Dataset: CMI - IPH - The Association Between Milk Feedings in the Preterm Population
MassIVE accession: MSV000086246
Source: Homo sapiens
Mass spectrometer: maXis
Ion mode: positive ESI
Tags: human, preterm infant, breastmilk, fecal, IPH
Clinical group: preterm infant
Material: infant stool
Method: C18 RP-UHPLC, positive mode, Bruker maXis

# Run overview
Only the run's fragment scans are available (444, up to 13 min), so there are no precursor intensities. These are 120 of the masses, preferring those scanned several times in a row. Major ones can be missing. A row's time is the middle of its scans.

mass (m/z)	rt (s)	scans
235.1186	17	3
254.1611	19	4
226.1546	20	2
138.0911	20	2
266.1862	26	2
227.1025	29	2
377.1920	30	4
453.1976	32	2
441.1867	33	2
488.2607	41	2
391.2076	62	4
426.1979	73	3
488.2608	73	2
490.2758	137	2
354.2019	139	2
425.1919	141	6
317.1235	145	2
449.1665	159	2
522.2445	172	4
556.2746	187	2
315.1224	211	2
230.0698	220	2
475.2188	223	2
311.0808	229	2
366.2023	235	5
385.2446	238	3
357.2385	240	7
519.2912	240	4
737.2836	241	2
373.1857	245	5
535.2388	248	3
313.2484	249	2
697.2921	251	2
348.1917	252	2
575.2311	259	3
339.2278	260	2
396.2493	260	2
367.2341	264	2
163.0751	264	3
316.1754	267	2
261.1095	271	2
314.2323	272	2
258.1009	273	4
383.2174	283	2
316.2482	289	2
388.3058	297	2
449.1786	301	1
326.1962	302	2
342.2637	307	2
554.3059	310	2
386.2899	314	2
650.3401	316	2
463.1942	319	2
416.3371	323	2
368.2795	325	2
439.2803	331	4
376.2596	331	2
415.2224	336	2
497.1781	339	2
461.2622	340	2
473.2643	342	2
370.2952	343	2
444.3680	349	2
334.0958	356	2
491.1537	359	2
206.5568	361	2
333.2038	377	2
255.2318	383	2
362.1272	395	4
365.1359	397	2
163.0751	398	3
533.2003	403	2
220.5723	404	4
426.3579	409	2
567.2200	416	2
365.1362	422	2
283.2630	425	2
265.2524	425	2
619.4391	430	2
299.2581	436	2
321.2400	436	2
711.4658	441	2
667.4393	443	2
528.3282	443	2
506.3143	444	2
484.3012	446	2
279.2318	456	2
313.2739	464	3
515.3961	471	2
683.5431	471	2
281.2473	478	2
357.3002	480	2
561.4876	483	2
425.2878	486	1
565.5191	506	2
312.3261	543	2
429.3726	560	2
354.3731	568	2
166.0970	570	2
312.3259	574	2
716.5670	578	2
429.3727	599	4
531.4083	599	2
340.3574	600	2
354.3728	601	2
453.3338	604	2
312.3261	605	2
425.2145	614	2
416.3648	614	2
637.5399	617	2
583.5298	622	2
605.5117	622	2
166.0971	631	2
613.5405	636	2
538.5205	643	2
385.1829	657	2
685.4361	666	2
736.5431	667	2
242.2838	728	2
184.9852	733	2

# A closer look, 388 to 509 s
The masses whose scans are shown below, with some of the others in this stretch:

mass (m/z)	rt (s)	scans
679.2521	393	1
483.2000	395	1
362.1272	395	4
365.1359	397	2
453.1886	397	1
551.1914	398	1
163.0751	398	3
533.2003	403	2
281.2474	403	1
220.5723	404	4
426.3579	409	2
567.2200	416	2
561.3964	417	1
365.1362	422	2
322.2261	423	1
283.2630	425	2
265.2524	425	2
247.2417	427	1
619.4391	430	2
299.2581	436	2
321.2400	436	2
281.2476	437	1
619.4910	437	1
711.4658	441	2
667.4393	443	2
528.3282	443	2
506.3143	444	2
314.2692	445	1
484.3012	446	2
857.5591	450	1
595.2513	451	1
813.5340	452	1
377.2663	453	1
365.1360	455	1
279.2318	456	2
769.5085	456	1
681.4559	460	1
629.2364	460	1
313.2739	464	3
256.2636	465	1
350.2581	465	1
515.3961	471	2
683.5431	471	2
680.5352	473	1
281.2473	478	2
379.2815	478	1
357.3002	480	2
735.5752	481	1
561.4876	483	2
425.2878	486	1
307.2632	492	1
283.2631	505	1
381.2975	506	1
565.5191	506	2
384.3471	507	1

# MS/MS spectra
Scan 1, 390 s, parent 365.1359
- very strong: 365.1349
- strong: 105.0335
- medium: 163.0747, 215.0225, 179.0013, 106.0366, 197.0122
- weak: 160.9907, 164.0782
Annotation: Assigned ions: 163.0747 C10H11O2+, 105.0335 C7H5O+. Tentatively Di(propylene glycol) dibenzoate, CC(COCC(C)OC(=O)c1ccccc1)OC(=O)c1ccccc1 (C20H22O5, [M+Na]+). Likely class: Benzene and substituted derivatives.
Possible structures for C20H22O5 [M+Na]+ (probability): Di(propylene glycol) dibenzoate, CC(COCC(C)OC(=O)c1ccccc1)OC(=O)c1ccccc1, p=55% | 2-(2-benzoyloxypropoxy)propyl benzoate, CC(COC(=O)c1ccccc1)OCC(C)OC(=O)c1ccccc1, p=16% | 2-(1-benzoyloxypropan-2-yloxy)propyl benzoate, CC(COC(=O)c1ccccc1)OC(C)COC(=O)c1ccccc1, p=7% | not listed, p=22%

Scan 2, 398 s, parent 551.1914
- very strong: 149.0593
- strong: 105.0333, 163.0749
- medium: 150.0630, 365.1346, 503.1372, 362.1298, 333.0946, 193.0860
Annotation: Likely formula C30H30O10 ([M+H]+, ion C30H31O10+). Likely class: Benzene and substituted derivatives. A better scan would help confirm this.
Possible structures for C30H30O10 [M+H]+ (probability): O=C(OCCOCCOC(=O)c1ccccc1C(=O)OCCOCCOC(=O)c1ccccc1)c1ccccc1 (in silico), p=19% | not listed, p=81%

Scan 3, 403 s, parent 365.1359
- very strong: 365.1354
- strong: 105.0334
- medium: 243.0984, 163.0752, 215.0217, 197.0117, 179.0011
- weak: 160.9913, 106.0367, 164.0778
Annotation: Fragments: 243.0984 C13H16NaO3+, 163.0752 C10H11O2+, 105.0334 C7H5O+. Tentatively Di(propylene glycol) dibenzoate, CC(COCC(C)OC(=O)c1ccccc1)OC(=O)c1ccccc1 (C20H22O5, [M+Na]+). Likely class: Benzene and substituted derivatives.
Possible structures for C20H22O5 [M+Na]+ (probability): Di(propylene glycol) dibenzoate, CC(COCC(C)OC(=O)c1ccccc1)OC(=O)c1ccccc1, p=55% | 2-(2-benzoyloxypropoxy)propyl benzoate, CC(COC(=O)c1ccccc1)OCC(C)OC(=O)c1ccccc1, p=16% | 2-(1-benzoyloxypropan-2-yloxy)propyl benzoate, CC(COC(=O)c1ccccc1)OC(C)COC(=O)c1ccccc1, p=7% | not listed, p=22%

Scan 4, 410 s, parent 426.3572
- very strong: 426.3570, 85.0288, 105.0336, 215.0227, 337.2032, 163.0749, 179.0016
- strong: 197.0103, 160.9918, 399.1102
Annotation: Fragment formulas: 163.0749 C10H11O2+, 105.0336 C7H5O+, 85.0288 C4H5O2+. Level 3: CAR 18:1 | C25H47NO4 | [M+H]+.

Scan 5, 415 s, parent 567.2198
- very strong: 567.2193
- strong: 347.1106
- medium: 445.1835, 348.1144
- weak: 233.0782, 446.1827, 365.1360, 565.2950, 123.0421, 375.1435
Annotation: Fragment formulas: 445.1835 C22H30NaO8+, 347.1106 C16H20NaO7+, 233.0782 C11H14NaO4+. Likely formula C29H36O10 ([M+Na]+, ion C29H36NaO10+).

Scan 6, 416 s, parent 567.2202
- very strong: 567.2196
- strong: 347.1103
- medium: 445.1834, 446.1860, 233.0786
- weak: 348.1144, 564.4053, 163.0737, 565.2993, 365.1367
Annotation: Assigned product ions: 445.1834 C22H30NaO8+, 347.1103 C16H20NaO7+, 233.0786 C11H14NaO4+, 163.0737 C8H12NaO2+. Likely formula C29H36O10 ([M+Na]+, ion C29H36NaO10+).

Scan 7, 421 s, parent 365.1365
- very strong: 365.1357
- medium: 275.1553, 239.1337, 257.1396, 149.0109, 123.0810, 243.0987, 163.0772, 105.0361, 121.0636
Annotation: Ion formula probably C20H22NaO5+. Another ion of the same compound would help confirm this.

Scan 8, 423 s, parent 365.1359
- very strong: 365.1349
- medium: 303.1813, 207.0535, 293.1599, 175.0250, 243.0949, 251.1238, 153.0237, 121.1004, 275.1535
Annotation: Composition C20H22NaO5+; not identified further. Another ion of the same compound would help confirm this.

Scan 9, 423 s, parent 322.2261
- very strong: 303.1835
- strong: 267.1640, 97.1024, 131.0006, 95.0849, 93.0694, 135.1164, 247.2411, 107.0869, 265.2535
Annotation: Fragments with one fitting formula: 135.1164 C10H15+, 93.0694 C7H9+. No formula scored well. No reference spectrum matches.

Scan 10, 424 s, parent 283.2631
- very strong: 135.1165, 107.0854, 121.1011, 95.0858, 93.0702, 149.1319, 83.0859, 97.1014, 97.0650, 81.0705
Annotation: Assigned product ions: 135.1165 C10H15+, 121.1011 C9H13+, 107.0854 C8H11+, 95.0858 C7H11+. Likely formula C18H34O2 ([M+H]+, ion C18H35O2+). Likely class: Fatty Acyls.

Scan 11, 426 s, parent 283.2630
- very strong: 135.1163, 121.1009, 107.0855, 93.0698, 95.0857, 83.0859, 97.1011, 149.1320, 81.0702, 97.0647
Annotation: Fragments: 135.1163 C10H15+, 121.1009 C9H13+, 107.0855 C8H11+, 93.0698 C7H9+. Likely formula C18H34O2 ([M+H]+, ion C18H35O2+). Likely class: Fatty Acyls.

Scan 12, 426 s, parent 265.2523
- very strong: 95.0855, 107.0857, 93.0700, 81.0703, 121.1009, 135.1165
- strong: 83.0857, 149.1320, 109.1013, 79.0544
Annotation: Elutes with scan 10, and the two masses fit one molecule, C18H34O2, as [M+H]+ there and [M+H-H2O]+ here. So this ion is probably C18H33O+.

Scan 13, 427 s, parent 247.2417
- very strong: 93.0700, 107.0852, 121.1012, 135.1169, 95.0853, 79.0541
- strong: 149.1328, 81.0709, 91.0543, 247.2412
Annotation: Appears at about the same time as scan 10, and the two masses fit one molecule, C18H34O2, as [M+H]+ there and [M+H-2H2O]+ here. That would make the ion C18H31+.

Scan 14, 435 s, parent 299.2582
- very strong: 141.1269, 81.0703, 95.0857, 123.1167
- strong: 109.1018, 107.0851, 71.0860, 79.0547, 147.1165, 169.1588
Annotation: Fragment formulas: 141.1269 C9H17O+, 123.1167 C9H15+, 95.0857 C7H11+, 81.0703 C6H9+. Tentatively 10-Oxooctadecanoic acid, CCCCCCCCC(=O)CCCCCCCCC(=O)O (C18H34O3, [M+H]+). Likely class: Fatty Acyls.
Possible structures for C18H34O3 [M+H]+ (probability): 10-Oxooctadecanoic acid, CCCCCCCCC(=O)CCCCCCCCC(=O)O, p=65% | not listed, p=35%

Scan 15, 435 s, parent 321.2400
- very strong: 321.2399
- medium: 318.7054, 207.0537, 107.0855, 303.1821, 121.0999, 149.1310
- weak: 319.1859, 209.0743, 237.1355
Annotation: Appears at about the same time as scan 14, and the two masses fit one molecule, C18H34O3, as [M+H]+ there and [M+Na]+ here. That would make the ion C18H34NaO3+.

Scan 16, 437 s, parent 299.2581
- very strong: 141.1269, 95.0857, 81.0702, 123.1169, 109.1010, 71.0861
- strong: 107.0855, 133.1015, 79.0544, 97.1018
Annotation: Peaks explained: 141.1269 C9H17O+, 95.0857 C7H11+, 81.0702 C6H9+. Tentatively 10-Oxooctadecanoic acid, CCCCCCCCC(=O)CCCCCCCCC(=O)O (C18H34O3, [M+H]+). Likely class: Fatty Acyls.
Possible structures for C18H34O3 [M+H]+ (probability): 10-Oxooctadecanoic acid, CCCCCCCCC(=O)CCCCCCCCC(=O)O, p=65% | not listed, p=35%

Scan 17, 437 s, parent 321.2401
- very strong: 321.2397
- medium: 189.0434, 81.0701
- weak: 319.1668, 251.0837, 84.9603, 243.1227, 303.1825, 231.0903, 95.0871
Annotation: Comes out with scan 14, and together they fit one molecule, C18H34O3, as [M+H]+ there and [M+Na]+ here. So this ion is probably C18H34NaO3+.

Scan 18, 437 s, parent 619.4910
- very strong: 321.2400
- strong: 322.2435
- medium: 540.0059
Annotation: Appears at about the same time as scan 14, and the two masses fit one molecule, C18H34O3, as [M+H]+ there and [2M+Na]+ here. So this ion is probably C36H68NaO6+.

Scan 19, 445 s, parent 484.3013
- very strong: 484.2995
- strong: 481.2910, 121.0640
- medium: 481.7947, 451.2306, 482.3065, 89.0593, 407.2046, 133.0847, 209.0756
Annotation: Ion formula probably C24H42N3O7+. This spectrum alone may not be enough to confirm it.

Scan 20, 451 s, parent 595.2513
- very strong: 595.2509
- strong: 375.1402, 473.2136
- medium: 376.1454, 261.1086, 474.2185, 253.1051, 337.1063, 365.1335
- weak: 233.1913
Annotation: Ion formula probably C31H40NaO10+. A better scan would help confirm this.

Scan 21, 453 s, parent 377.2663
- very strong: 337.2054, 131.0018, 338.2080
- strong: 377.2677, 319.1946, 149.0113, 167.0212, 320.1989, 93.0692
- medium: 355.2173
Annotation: Composition C21H38NaO4+; not identified further. Another ion of the same compound would help confirm this. Some main peaks are unassigned, so the spectrum may be mixed.

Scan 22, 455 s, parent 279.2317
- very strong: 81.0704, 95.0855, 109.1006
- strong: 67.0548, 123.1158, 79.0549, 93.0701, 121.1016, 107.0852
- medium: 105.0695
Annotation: Assigned ions: 109.1006 C8H13+, 95.0855 C7H11+, 81.0704 C6H9+. Probably FA 18:3, C18H30O2, as [M+H]+.

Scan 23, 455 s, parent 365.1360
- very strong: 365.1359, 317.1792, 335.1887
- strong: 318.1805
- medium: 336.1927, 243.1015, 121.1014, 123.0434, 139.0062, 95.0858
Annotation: Fragments with one fitting formula: 121.1014 C9H13+, 95.0858 C7H11+. No formula scored well. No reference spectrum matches.

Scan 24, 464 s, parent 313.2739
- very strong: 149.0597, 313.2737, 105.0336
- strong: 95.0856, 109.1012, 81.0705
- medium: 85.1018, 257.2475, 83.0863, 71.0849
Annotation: Assigned ions: 109.1012 C8H13+, 95.0856 C7H11+, 85.1018 C6H13+, 81.0705 C6H9+. Composition C19H37O3+; not identified further.

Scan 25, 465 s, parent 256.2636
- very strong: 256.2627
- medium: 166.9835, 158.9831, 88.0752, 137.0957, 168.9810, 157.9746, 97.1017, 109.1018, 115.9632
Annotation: Composition C16H34NO+; not identified further. A better scan would help confirm this.

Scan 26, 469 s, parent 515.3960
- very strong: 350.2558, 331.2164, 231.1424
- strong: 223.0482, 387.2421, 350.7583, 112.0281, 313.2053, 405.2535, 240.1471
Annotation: No formula scored well. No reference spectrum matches.

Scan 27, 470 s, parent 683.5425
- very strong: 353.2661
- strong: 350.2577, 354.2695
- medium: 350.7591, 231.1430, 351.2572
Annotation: Composition C38H76NaO8+; not identified further.

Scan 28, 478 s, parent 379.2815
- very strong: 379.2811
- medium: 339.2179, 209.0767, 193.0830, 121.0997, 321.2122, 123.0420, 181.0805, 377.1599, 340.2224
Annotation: Composition C21H40NaO4+; not identified further. Another ion of the same compound would help confirm this.

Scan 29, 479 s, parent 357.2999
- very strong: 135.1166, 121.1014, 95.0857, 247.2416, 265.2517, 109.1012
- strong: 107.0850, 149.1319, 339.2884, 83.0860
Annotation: Assigned ions: 265.2517 C18H33O+, 247.2416 C18H31+, 135.1166 C10H15+, 121.1014 C9H13+, 109.1012 C8H13+, 95.0857 C7H11+. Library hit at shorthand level: MG 18:1 | C21H40O4 | [M+H]+. Class: monoacylglycerol.

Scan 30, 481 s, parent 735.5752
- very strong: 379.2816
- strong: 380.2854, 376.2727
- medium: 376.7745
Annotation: Comes out with scan 29, and together they fit one molecule, C21H40O4, as [M+H]+ there and [2M+Na]+ here. That would make the ion C42H80NaO8+.

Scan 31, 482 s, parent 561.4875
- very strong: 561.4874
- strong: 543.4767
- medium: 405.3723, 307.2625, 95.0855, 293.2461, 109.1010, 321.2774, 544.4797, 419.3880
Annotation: Fragment formulas: 543.4767 C36H63O3+, 419.3880 C28H51O2+, 405.3723 C27H49O2+, 307.2625 C20H35O2+, 109.1010 C8H13+, 95.0855 C7H11+. Composition C36H65O4+; not identified further. Likely class: Fatty Acyls.

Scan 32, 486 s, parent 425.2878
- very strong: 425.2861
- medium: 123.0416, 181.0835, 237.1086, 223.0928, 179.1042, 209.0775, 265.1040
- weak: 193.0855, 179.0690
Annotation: No formula scored well. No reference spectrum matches.

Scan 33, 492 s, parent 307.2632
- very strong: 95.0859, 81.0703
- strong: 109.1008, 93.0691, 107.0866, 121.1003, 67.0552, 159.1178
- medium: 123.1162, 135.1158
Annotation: Fragment formulas: 109.1008 C8H13+, 95.0859 C7H11+, 81.0703 C6H9+. Likely formula C20H34O2 ([M+H]+, ion C20H35O2+). Likely class: Fatty Acyls.

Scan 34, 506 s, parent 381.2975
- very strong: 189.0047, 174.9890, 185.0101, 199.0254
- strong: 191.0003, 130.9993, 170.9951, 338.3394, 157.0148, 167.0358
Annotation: Ion formula probably C21H42NaO4+. Another ion of the same compound would help confirm this. Some main peaks are unassigned, so the spectrum may be mixed.

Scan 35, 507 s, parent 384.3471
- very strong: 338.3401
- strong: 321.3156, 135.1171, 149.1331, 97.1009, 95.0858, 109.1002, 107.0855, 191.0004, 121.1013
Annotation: Assigned ions: 321.3156 C22H41O+, 149.1331 C11H17+, 135.1171 C10H15+, 109.1002 C8H13+, 97.1009 C7H13+, 95.0858 C7H11+. Likely formula C23H45NO3 ([M+H]+, ion C23H46NO3+).
Possible structures for C23H45NO3 [M+H]+ (probability): 23-amino-23-oxotricosanoic acid, NC(=O)CCCCCCCCCCCCCCCCCCCCCC(=O)O, p=10% | N-Stearoyl valine, CCCCCCCCCCCCCCCCCC(=O)NC(C(=O)O)C(C)C, p=4% | not listed, p=86%

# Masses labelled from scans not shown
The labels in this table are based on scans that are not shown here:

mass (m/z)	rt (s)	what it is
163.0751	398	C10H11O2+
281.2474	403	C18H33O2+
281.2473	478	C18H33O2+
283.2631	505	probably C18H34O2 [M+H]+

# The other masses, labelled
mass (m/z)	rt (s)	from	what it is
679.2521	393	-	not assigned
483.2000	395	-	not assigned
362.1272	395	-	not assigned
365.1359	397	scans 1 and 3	tentatively Di(propylene glycol) dibenzoate, C20H22O5 [M+Na]+, usually a lab contaminant
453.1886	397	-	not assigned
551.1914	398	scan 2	probably C30H30O10 [M+H]+
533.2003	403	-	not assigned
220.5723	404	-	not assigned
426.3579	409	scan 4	CAR 18:1, C25H47NO4 [M+H]+
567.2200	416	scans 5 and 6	probably C29H36O10 [M+Na]+
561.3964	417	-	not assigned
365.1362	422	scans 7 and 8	tentatively C20H22NaO5+
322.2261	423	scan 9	not assigned
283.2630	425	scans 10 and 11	probably C18H34O2 [M+H]+
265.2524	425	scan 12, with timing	probably [M+H-H2O]+ of the molecule that gives 283.2630 (C18H34O2)
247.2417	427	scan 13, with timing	probably [M+H-2H2O]+ of the molecule that gives 283.2630 (C18H34O2)
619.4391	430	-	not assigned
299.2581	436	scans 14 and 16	tentatively 10-Oxooctadecanoic acid, C18H34O3 [M+H]+
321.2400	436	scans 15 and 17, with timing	probably [M+Na]+ of the molecule that gives 299.2581 (tentatively 10-Oxooctadecanoic acid)
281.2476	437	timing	probably [M+H-H2O]+ of the molecule that gives 299.2581 (tentatively 10-Oxooctadecanoic acid)
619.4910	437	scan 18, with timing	probably [2M+Na]+ of the molecule that gives 299.2581 (tentatively 10-Oxooctadecanoic acid)
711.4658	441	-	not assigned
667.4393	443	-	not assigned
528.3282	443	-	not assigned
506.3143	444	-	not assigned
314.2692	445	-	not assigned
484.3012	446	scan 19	tentatively C24H42N3O7+
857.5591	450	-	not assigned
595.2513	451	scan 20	tentatively C31H40NaO10+
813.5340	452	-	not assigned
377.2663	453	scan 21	probably C21H38NaO4+ (the spectrum may be mixed)
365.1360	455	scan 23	not assigned
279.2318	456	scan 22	likely FA 18:3, C18H30O2 [M+H]+
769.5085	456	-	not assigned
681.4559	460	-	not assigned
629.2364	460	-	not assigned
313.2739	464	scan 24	probably C19H37O3+
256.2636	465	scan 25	probably C16H34NO+
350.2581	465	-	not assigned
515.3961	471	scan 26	not assigned
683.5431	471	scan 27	C38H76NaO8+
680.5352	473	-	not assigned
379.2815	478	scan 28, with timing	probably [M+Na]+ of the molecule that gives 357.3002 (putatively MG 18:1)
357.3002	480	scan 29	putatively MG 18:1, C21H40O4 [M+H]+
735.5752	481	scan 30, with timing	probably [2M+Na]+ of the molecule that gives 357.3002 (putatively MG 18:1)
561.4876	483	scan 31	C36H65O4+
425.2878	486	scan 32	not assigned
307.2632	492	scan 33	probably C20H34O2 [M+H]+
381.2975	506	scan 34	tentatively C21H42NaO4+ (the spectrum may be mixed)
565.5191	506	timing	probably [2M+H]+ of the molecule that gives 283.2631 (C18H34O2)
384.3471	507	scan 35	probably C23H45NO3 [M+H]+

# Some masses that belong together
- At 425 s, 3 masses probably come from one molecule, C18H34O2: 283.2630 [M+H]+, 265.2524 [M+H-H2O]+ and 247.2417 [M+H-2H2O]+.
- At 436 s, 4 masses probably come from one molecule, tentatively 10-Oxooctadecanoic acid (C18H34O3): 299.2581 [M+H]+, 321.2400 [M+Na]+, 281.2476 [M+H-H2O]+ and 619.4910 [2M+Na]+.
- At 480 s, 3 masses probably come from one molecule, putatively MG 18:1 (C21H40O4): 357.3002 [M+H]+, 379.2815 [M+Na]+ and 735.5752 [2M+Na]+.
- At 505 s, 2 masses probably come from one molecule, C18H34O2: 283.2631 [M+H]+ and 565.5191 [2M+H]+.